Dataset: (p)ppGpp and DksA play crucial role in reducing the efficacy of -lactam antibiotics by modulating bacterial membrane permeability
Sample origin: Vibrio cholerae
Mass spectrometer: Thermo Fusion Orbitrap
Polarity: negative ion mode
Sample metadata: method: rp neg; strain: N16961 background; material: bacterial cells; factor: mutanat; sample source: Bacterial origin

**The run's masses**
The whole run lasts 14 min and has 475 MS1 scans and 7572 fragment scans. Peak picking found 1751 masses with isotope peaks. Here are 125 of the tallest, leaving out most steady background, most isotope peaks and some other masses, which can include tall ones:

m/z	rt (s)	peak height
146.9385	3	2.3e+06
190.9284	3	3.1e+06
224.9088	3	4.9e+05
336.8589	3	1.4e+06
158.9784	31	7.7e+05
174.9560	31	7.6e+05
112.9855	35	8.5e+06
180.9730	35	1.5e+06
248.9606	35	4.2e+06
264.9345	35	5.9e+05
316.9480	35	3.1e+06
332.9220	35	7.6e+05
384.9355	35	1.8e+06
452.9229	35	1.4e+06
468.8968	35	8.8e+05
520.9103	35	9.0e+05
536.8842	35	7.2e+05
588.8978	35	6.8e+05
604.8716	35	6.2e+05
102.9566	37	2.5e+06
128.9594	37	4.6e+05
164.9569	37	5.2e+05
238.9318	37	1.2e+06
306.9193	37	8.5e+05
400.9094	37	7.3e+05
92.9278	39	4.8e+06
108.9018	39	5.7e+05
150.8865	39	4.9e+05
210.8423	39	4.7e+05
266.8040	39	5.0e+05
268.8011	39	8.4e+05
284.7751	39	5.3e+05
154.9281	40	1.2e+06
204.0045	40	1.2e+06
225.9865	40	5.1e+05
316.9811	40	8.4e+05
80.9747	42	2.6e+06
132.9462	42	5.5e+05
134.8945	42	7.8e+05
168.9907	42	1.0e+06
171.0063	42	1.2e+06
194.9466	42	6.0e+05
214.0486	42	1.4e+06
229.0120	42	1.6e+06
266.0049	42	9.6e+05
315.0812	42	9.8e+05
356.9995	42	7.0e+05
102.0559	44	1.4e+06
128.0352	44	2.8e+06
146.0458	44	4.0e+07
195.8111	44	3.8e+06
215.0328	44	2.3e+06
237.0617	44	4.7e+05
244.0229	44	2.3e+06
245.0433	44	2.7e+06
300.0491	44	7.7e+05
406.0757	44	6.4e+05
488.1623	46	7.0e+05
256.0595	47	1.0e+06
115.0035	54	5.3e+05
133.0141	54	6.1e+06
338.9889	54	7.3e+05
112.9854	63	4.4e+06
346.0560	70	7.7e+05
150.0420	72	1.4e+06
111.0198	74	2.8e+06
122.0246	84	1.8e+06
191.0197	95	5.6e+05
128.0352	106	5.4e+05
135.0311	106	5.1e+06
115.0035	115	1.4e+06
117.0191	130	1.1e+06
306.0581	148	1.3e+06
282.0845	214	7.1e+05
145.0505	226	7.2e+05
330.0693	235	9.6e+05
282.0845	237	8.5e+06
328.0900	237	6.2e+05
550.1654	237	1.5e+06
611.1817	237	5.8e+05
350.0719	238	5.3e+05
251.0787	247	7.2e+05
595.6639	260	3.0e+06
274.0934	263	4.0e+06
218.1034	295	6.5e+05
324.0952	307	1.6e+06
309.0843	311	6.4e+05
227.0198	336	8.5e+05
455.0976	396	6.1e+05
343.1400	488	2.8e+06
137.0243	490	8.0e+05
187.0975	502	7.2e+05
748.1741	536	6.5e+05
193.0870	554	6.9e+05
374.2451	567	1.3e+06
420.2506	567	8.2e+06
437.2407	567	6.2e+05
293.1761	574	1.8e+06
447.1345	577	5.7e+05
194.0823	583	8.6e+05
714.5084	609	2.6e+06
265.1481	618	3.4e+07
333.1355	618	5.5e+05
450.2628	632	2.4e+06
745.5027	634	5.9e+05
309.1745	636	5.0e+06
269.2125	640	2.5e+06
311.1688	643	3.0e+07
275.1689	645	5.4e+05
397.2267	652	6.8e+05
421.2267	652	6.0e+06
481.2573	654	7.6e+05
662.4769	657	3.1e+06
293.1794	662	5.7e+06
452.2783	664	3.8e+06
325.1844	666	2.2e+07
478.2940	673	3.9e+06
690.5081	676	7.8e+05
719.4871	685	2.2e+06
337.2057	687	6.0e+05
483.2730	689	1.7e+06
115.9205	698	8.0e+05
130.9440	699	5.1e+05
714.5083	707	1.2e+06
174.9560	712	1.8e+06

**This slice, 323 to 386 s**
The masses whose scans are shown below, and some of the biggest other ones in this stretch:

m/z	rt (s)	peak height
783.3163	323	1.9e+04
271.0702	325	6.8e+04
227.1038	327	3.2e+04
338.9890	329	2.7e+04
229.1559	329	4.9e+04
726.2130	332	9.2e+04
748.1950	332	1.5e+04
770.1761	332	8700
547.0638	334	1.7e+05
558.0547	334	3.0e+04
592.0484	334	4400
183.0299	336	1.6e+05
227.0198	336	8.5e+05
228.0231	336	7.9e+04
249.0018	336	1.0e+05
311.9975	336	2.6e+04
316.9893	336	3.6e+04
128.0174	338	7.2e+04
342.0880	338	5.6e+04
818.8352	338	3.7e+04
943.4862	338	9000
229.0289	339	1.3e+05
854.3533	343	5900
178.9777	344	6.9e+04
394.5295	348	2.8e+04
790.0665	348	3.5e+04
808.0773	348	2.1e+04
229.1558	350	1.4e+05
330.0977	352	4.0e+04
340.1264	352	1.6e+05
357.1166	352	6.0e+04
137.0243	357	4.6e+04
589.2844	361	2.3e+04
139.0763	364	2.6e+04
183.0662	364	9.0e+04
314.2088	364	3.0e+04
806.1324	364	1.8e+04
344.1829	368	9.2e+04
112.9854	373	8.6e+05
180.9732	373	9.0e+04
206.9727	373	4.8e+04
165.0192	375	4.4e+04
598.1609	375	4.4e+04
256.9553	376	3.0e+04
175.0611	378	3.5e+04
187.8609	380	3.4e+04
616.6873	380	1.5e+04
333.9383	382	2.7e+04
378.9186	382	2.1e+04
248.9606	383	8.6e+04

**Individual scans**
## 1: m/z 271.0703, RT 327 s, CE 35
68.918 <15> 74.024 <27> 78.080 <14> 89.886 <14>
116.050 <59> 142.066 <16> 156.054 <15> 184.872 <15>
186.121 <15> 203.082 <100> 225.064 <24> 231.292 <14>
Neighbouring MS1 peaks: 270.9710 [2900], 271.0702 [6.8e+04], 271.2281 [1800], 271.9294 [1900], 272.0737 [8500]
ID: Ion formula C12H12N2NaO4-; adduct and structure open. Another ion of the same compound would help confirm this.
Assigned peaks: m/z 74.024 C2H4NO2-; m/z 116.050 C8H6N-; m/z 142.066 C10H8N-; m/z 156.054 C6H8N2O3-•; m/z 203.082 C11H11N2O2- (loss of CHNaO2); m/z 225.064 C11H10N2NaO2- (loss of CH2O2)

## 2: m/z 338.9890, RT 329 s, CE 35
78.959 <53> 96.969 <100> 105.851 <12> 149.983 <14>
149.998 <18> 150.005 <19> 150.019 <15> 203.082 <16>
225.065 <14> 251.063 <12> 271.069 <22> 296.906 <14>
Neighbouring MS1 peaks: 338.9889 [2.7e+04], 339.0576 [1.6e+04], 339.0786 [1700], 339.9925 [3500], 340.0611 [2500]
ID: Ion formula C6H13O12P2-; adduct and structure open. This scan alone may not settle the call. Some main peaks are unassigned, so the spectrum may be mixed.

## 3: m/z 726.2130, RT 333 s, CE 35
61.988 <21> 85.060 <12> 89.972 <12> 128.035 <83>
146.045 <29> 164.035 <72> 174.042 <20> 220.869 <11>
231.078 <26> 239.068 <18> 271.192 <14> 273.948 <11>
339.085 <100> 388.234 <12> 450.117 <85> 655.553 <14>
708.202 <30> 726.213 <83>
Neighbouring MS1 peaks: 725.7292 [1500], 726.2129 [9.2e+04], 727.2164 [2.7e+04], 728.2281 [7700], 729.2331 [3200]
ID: Ion formula C30H32N9O13-; adduct and structure open.
Assigned peaks: m/z 128.035 C5H6NO3-; m/z 146.045 C5H8NO4-; m/z 164.035 C8H6NO3-; m/z 174.042 C7H4N5O-; m/z 231.078 C12H11N2O3-; m/z 339.085 C15H11N6O4-; m/z 708.202 C30H30N9O12- (loss of H2O); m/z 726.213 C30H32N9O13- (precursor)

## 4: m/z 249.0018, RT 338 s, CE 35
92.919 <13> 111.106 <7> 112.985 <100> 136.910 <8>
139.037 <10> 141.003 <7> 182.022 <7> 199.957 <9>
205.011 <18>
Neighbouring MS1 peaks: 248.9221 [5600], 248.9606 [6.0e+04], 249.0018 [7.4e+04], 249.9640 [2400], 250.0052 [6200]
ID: C9H6NaO7-; most likely C9H8O7 as [M+Na-2H]-. No structure assigned. Another ion of the same compound would help confirm this.
Assigned peaks: m/z 112.985 C2H2NaO4-; m/z 205.011 C8H6NaO5- (loss of CO2)

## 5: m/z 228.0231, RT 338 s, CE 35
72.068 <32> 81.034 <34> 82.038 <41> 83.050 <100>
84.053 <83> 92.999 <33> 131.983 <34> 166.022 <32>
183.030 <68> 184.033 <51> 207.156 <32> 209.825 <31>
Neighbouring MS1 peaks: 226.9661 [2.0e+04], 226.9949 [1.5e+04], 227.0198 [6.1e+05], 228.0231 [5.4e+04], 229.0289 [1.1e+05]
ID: Ion formula C9H7O7-; adduct and structure open. What was isolated is the M+1 isotope of that ion.

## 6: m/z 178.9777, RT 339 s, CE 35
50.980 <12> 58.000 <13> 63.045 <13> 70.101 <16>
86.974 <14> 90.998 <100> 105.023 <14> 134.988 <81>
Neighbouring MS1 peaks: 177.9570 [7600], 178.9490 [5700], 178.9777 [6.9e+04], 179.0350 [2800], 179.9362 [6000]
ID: Losses from the precursor: CO2 to 134.988. No confident formula. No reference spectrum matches.

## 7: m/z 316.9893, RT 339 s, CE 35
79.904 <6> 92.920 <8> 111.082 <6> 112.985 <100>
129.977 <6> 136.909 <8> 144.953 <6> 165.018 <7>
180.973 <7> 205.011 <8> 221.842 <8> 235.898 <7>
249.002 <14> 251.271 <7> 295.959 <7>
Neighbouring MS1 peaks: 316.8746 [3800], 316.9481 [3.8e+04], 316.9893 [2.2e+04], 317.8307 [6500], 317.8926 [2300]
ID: Likely inorganic or metal-containing ion. The spectrum may be mixed.

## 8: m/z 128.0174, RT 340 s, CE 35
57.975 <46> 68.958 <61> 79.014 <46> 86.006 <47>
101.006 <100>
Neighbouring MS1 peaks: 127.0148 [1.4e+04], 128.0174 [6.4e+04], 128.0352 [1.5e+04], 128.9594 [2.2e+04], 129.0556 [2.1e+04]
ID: C5H6NOS-; most likely C5H7NOS as [M-H]-. No structure assigned. This scan alone may not settle the call.
Assigned peaks: m/z 57.975 CNS- (loss of C4H6O); m/z 86.006 C3H4NS- (loss of C2H2O); m/z 101.006 C4H5OS- (loss of HCN)

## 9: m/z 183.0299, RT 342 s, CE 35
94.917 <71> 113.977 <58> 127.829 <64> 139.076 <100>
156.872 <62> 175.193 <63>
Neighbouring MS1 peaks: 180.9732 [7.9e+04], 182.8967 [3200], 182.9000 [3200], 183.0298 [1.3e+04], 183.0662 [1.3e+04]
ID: Likely inorganic or metal-containing ion. The spectrum may be mixed.

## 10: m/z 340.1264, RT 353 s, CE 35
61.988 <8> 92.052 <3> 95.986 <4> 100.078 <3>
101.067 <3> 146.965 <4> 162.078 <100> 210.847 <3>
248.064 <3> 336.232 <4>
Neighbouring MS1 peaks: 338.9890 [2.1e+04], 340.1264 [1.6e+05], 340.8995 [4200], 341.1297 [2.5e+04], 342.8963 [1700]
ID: Ion formula C13H18N5O6-; adduct and structure open.
Assigned peaks: m/z 162.078 C7H8N5-
Structure candidates for C12H17N5O4 [M+HCOO]-, most likely first: N6,N6-Dimethyladenosine, CN(C)c1ncnc2c1ncn2C1OC(CO)C(O)C1O (14%); not listed (86%)

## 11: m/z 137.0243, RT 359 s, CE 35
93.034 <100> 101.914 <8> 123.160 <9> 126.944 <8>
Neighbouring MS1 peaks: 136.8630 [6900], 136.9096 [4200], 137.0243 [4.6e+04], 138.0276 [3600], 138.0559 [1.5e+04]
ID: C7H5O3-; most likely C7H6O3 as [M-H]-. No structure assigned.
Assigned peaks: m/z 93.034 C6H5O- (loss of CO2)
Structure candidates for C7H6O3 [M-H]-, most likely first: Salicylic acid, O=C(O)c1ccccc1O (34%); not listed (66%)

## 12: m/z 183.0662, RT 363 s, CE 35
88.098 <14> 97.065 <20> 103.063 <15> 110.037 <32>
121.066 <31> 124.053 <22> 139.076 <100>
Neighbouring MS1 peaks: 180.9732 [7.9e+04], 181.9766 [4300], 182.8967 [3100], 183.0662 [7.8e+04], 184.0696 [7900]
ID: C9H11O4-; most likely C9H12O4 as [M-H]-. No structure assigned.
Assigned peaks: m/z 97.065 C6H9O- (loss of C3H2O3); m/z 110.037 C6H6O2-•; m/z 121.066 C8H9O- (loss of CH2O3); m/z 124.053 C7H8O2-•; m/z 139.076 C8H11O2- (loss of CO2)

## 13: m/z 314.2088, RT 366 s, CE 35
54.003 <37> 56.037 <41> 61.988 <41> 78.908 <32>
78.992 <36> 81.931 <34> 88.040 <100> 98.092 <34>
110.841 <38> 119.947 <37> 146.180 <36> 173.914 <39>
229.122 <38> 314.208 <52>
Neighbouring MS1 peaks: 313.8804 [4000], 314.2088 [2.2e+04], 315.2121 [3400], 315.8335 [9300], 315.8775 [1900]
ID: Ion formula probably C15H28N3O4-. This scan alone may not settle the call.

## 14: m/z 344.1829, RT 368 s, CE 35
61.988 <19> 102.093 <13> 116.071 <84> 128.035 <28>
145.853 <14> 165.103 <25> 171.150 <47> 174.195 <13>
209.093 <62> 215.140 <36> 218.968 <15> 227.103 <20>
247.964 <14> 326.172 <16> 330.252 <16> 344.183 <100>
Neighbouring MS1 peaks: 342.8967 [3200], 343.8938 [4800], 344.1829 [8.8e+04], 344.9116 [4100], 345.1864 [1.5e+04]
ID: Ion formula C15H26N3O6-; adduct and structure open. Class: Carboxylic acids and derivatives.
Assigned peaks: m/z 116.071 C5H10NO2-; m/z 128.035 C5H6NO3-; m/z 165.103 C9H13N2O-; m/z 171.150 C9H19N2O-; m/z 209.093 C10H13N2O3-; m/z 215.140 C10H19N2O3-; m/z 227.103 C10H15N2O4-; m/z 326.172 C15H24N3O5- (loss of H2O); m/z 344.183 C15H26N3O6- (precursor)

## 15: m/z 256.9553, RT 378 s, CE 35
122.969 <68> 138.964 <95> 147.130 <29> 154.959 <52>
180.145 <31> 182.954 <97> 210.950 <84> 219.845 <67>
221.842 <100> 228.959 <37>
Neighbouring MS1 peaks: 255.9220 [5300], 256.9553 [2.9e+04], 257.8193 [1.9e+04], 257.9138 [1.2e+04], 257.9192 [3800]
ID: Likely inorganic or metal-containing ion.

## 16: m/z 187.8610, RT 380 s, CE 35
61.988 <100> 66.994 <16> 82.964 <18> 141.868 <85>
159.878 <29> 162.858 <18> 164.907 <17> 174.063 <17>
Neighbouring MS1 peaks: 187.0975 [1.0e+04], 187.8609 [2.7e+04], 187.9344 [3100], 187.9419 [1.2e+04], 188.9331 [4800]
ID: Likely inorganic or metal-containing ion.

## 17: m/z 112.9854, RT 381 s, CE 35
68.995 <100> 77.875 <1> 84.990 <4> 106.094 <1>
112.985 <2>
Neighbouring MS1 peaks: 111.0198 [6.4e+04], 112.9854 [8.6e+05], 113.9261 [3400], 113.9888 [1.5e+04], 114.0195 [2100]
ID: [M-H]- of C2HF3O2; a weak lead is Trifluoroacetic acid, O=C(O)C(F)(F)F or something close to it. Class: Carboxylic acids and derivatives.
Assigned peaks: m/z 68.995 CF3- (loss of CO2); m/z 112.985 C2F3O2- (precursor)
Structure candidates for C2HF3O2 [M-H]-, most likely first: Trifluoroacetic acid, O=C(O)C(F)(F)F (49%); not listed (51%)

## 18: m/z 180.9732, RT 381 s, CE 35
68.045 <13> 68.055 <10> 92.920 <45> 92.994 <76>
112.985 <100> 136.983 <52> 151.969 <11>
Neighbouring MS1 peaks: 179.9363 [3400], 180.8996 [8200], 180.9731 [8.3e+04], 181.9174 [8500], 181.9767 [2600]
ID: Likely Trifluoroacetic acid, O=C(O)C(F)(F)F (C2HF3O2, [M-H+HCOONa]-). Class: Carboxylic acids and derivatives. Another ion of the same compound would help confirm this.
Assigned peaks: m/z 112.985 C2F3O2- (loss of CHNaO2); m/z 136.983 C2HF3NaO2- (loss of CO2)

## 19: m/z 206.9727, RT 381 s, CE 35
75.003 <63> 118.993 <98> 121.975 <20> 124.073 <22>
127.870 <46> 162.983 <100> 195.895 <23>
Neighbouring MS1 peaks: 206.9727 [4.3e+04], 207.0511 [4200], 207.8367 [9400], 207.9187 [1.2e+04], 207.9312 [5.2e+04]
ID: Likely inorganic or metal-containing ion. This scan alone may not settle the call.

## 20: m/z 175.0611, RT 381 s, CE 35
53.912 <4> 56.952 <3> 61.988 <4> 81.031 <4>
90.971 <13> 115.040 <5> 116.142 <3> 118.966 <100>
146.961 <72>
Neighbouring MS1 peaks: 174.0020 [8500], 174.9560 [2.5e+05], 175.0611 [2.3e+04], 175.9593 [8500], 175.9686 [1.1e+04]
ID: Ion formula C7H11O5-; adduct and structure open. This scan alone may not settle the call. Some main peaks are unassigned, so the spectrum may be mixed. The spectrum may be mixed.

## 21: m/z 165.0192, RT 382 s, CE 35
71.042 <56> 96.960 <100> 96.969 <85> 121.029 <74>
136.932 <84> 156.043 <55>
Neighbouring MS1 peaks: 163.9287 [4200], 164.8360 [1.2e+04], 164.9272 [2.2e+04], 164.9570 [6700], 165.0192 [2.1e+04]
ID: Ion formula probably C8H5O4-. Some main peaks are unassigned, so the spectrum may be mixed. The spectrum may be mixed.

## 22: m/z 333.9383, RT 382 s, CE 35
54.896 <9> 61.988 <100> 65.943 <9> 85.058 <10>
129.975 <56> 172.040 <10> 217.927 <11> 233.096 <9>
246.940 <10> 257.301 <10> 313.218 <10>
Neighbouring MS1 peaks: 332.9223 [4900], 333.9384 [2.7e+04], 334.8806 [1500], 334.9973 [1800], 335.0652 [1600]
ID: Likely salt cluster ion: C4NO7F6Na2-. This scan alone may not settle the call.

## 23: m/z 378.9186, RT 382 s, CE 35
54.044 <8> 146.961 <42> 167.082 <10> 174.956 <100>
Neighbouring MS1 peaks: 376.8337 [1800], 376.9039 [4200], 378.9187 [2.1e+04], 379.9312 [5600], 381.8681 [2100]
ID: Likely inorganic or metal-containing ion.

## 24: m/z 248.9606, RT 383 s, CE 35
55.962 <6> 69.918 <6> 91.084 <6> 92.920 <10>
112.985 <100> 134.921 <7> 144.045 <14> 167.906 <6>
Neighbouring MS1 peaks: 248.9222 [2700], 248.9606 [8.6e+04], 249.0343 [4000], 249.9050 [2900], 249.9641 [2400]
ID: Likely inorganic or metal-containing ion.

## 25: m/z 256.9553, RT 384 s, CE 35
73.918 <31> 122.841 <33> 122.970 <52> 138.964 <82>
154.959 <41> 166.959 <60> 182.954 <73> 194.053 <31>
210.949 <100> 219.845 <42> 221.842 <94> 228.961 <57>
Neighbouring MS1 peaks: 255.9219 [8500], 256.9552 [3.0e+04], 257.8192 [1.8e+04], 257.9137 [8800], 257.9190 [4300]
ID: Likely inorganic or metal-containing ion.

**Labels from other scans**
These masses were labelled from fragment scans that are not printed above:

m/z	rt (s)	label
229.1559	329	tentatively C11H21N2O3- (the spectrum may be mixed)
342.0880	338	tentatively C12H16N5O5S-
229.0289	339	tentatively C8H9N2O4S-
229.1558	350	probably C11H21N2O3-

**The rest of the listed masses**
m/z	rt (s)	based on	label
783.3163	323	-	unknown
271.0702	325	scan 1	probably C12H12N2NaO4-
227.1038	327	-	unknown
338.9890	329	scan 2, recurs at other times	probably C6H13O12P2- (the spectrum may be mixed) (perhaps background, or a peak's tail)
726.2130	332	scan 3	C30H32N9O13-
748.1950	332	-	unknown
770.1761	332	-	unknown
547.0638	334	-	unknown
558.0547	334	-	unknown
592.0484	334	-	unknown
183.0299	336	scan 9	probably an inorganic or metal-containing ion
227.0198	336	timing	probably [M-H]- of the molecule that gives 249.0018 (C9H8O7)
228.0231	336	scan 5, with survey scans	probably an isotope peak of 227.0198
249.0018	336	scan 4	probably C9H8O7 [M+Na-2H]-
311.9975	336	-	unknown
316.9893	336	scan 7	probably an inorganic or metal-containing ion
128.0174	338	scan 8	probably C5H7NOS [M-H]-
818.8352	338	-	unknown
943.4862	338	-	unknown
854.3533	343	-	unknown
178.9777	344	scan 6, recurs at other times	unknown (perhaps background, or a peak's tail)
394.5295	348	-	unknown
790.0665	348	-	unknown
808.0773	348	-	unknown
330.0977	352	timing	probably [M+Cl]- of the molecule that gives 340.1264 (C12H17N5O4)
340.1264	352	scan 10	C13H18N5O6-, which with 330.0977 and 357.1166 fits [M+HCOO]- of C12H17N5O4
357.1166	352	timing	probably [M+NO3]- of the molecule that gives 340.1264 (C12H17N5O4)
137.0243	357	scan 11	probably C7H6O3 [M-H]-
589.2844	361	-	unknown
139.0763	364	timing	probably an in-source fragment of the molecule that gives 183.0662 (C9H12O4)
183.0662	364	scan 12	probably C9H12O4 [M-H]-
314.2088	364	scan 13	tentatively C15H28N3O4-
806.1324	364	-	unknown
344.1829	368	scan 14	C15H26N3O6-
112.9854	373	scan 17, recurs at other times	tentatively Trifluoroacetic acid or an isomer, C2HF3O2 [M-H]-, usually a lab contaminant (perhaps background, or a peak's tail)
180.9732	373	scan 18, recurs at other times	likely Trifluoroacetic acid, C2HF3O2 [M-H+HCOONa]-, usually a lab contaminant (perhaps background, or a peak's tail)
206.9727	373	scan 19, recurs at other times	probably an inorganic or metal-containing ion (perhaps background, or a peak's tail)
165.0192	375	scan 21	tentatively C8H5O4- (the spectrum may be mixed)
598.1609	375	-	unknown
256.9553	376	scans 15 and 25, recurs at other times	probably an inorganic or metal-containing ion (perhaps background, or a peak's tail)
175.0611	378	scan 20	probably C7H11O5- (the spectrum may be mixed)
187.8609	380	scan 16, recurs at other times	probably an inorganic or metal-containing ion (perhaps background, or a peak's tail)
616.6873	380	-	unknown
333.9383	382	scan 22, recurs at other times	probably a salt cluster ion (perhaps background, or a peak's tail)
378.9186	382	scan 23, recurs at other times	probably an inorganic or metal-containing ion (perhaps background, or a peak's tail)
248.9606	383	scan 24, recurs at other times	probably an inorganic or metal-containing ion (perhaps background, or a peak's tail)

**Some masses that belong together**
- At 336 s, 2 masses probably come from one molecule, C9H8O7: 249.0018 [M+Na-2H]- and 227.0198 [M-H]-.
- At 352 s, 3 masses probably come from one molecule, C12H17N5O4: 340.1264 [M+HCOO]-, 330.0977 [M+Cl]- and 357.1166 [M+NO3]-.
- At 364 s, 2 masses probably come from one molecule, C9H12O4: 183.0662 [M-H]- and 139.0763 fragment.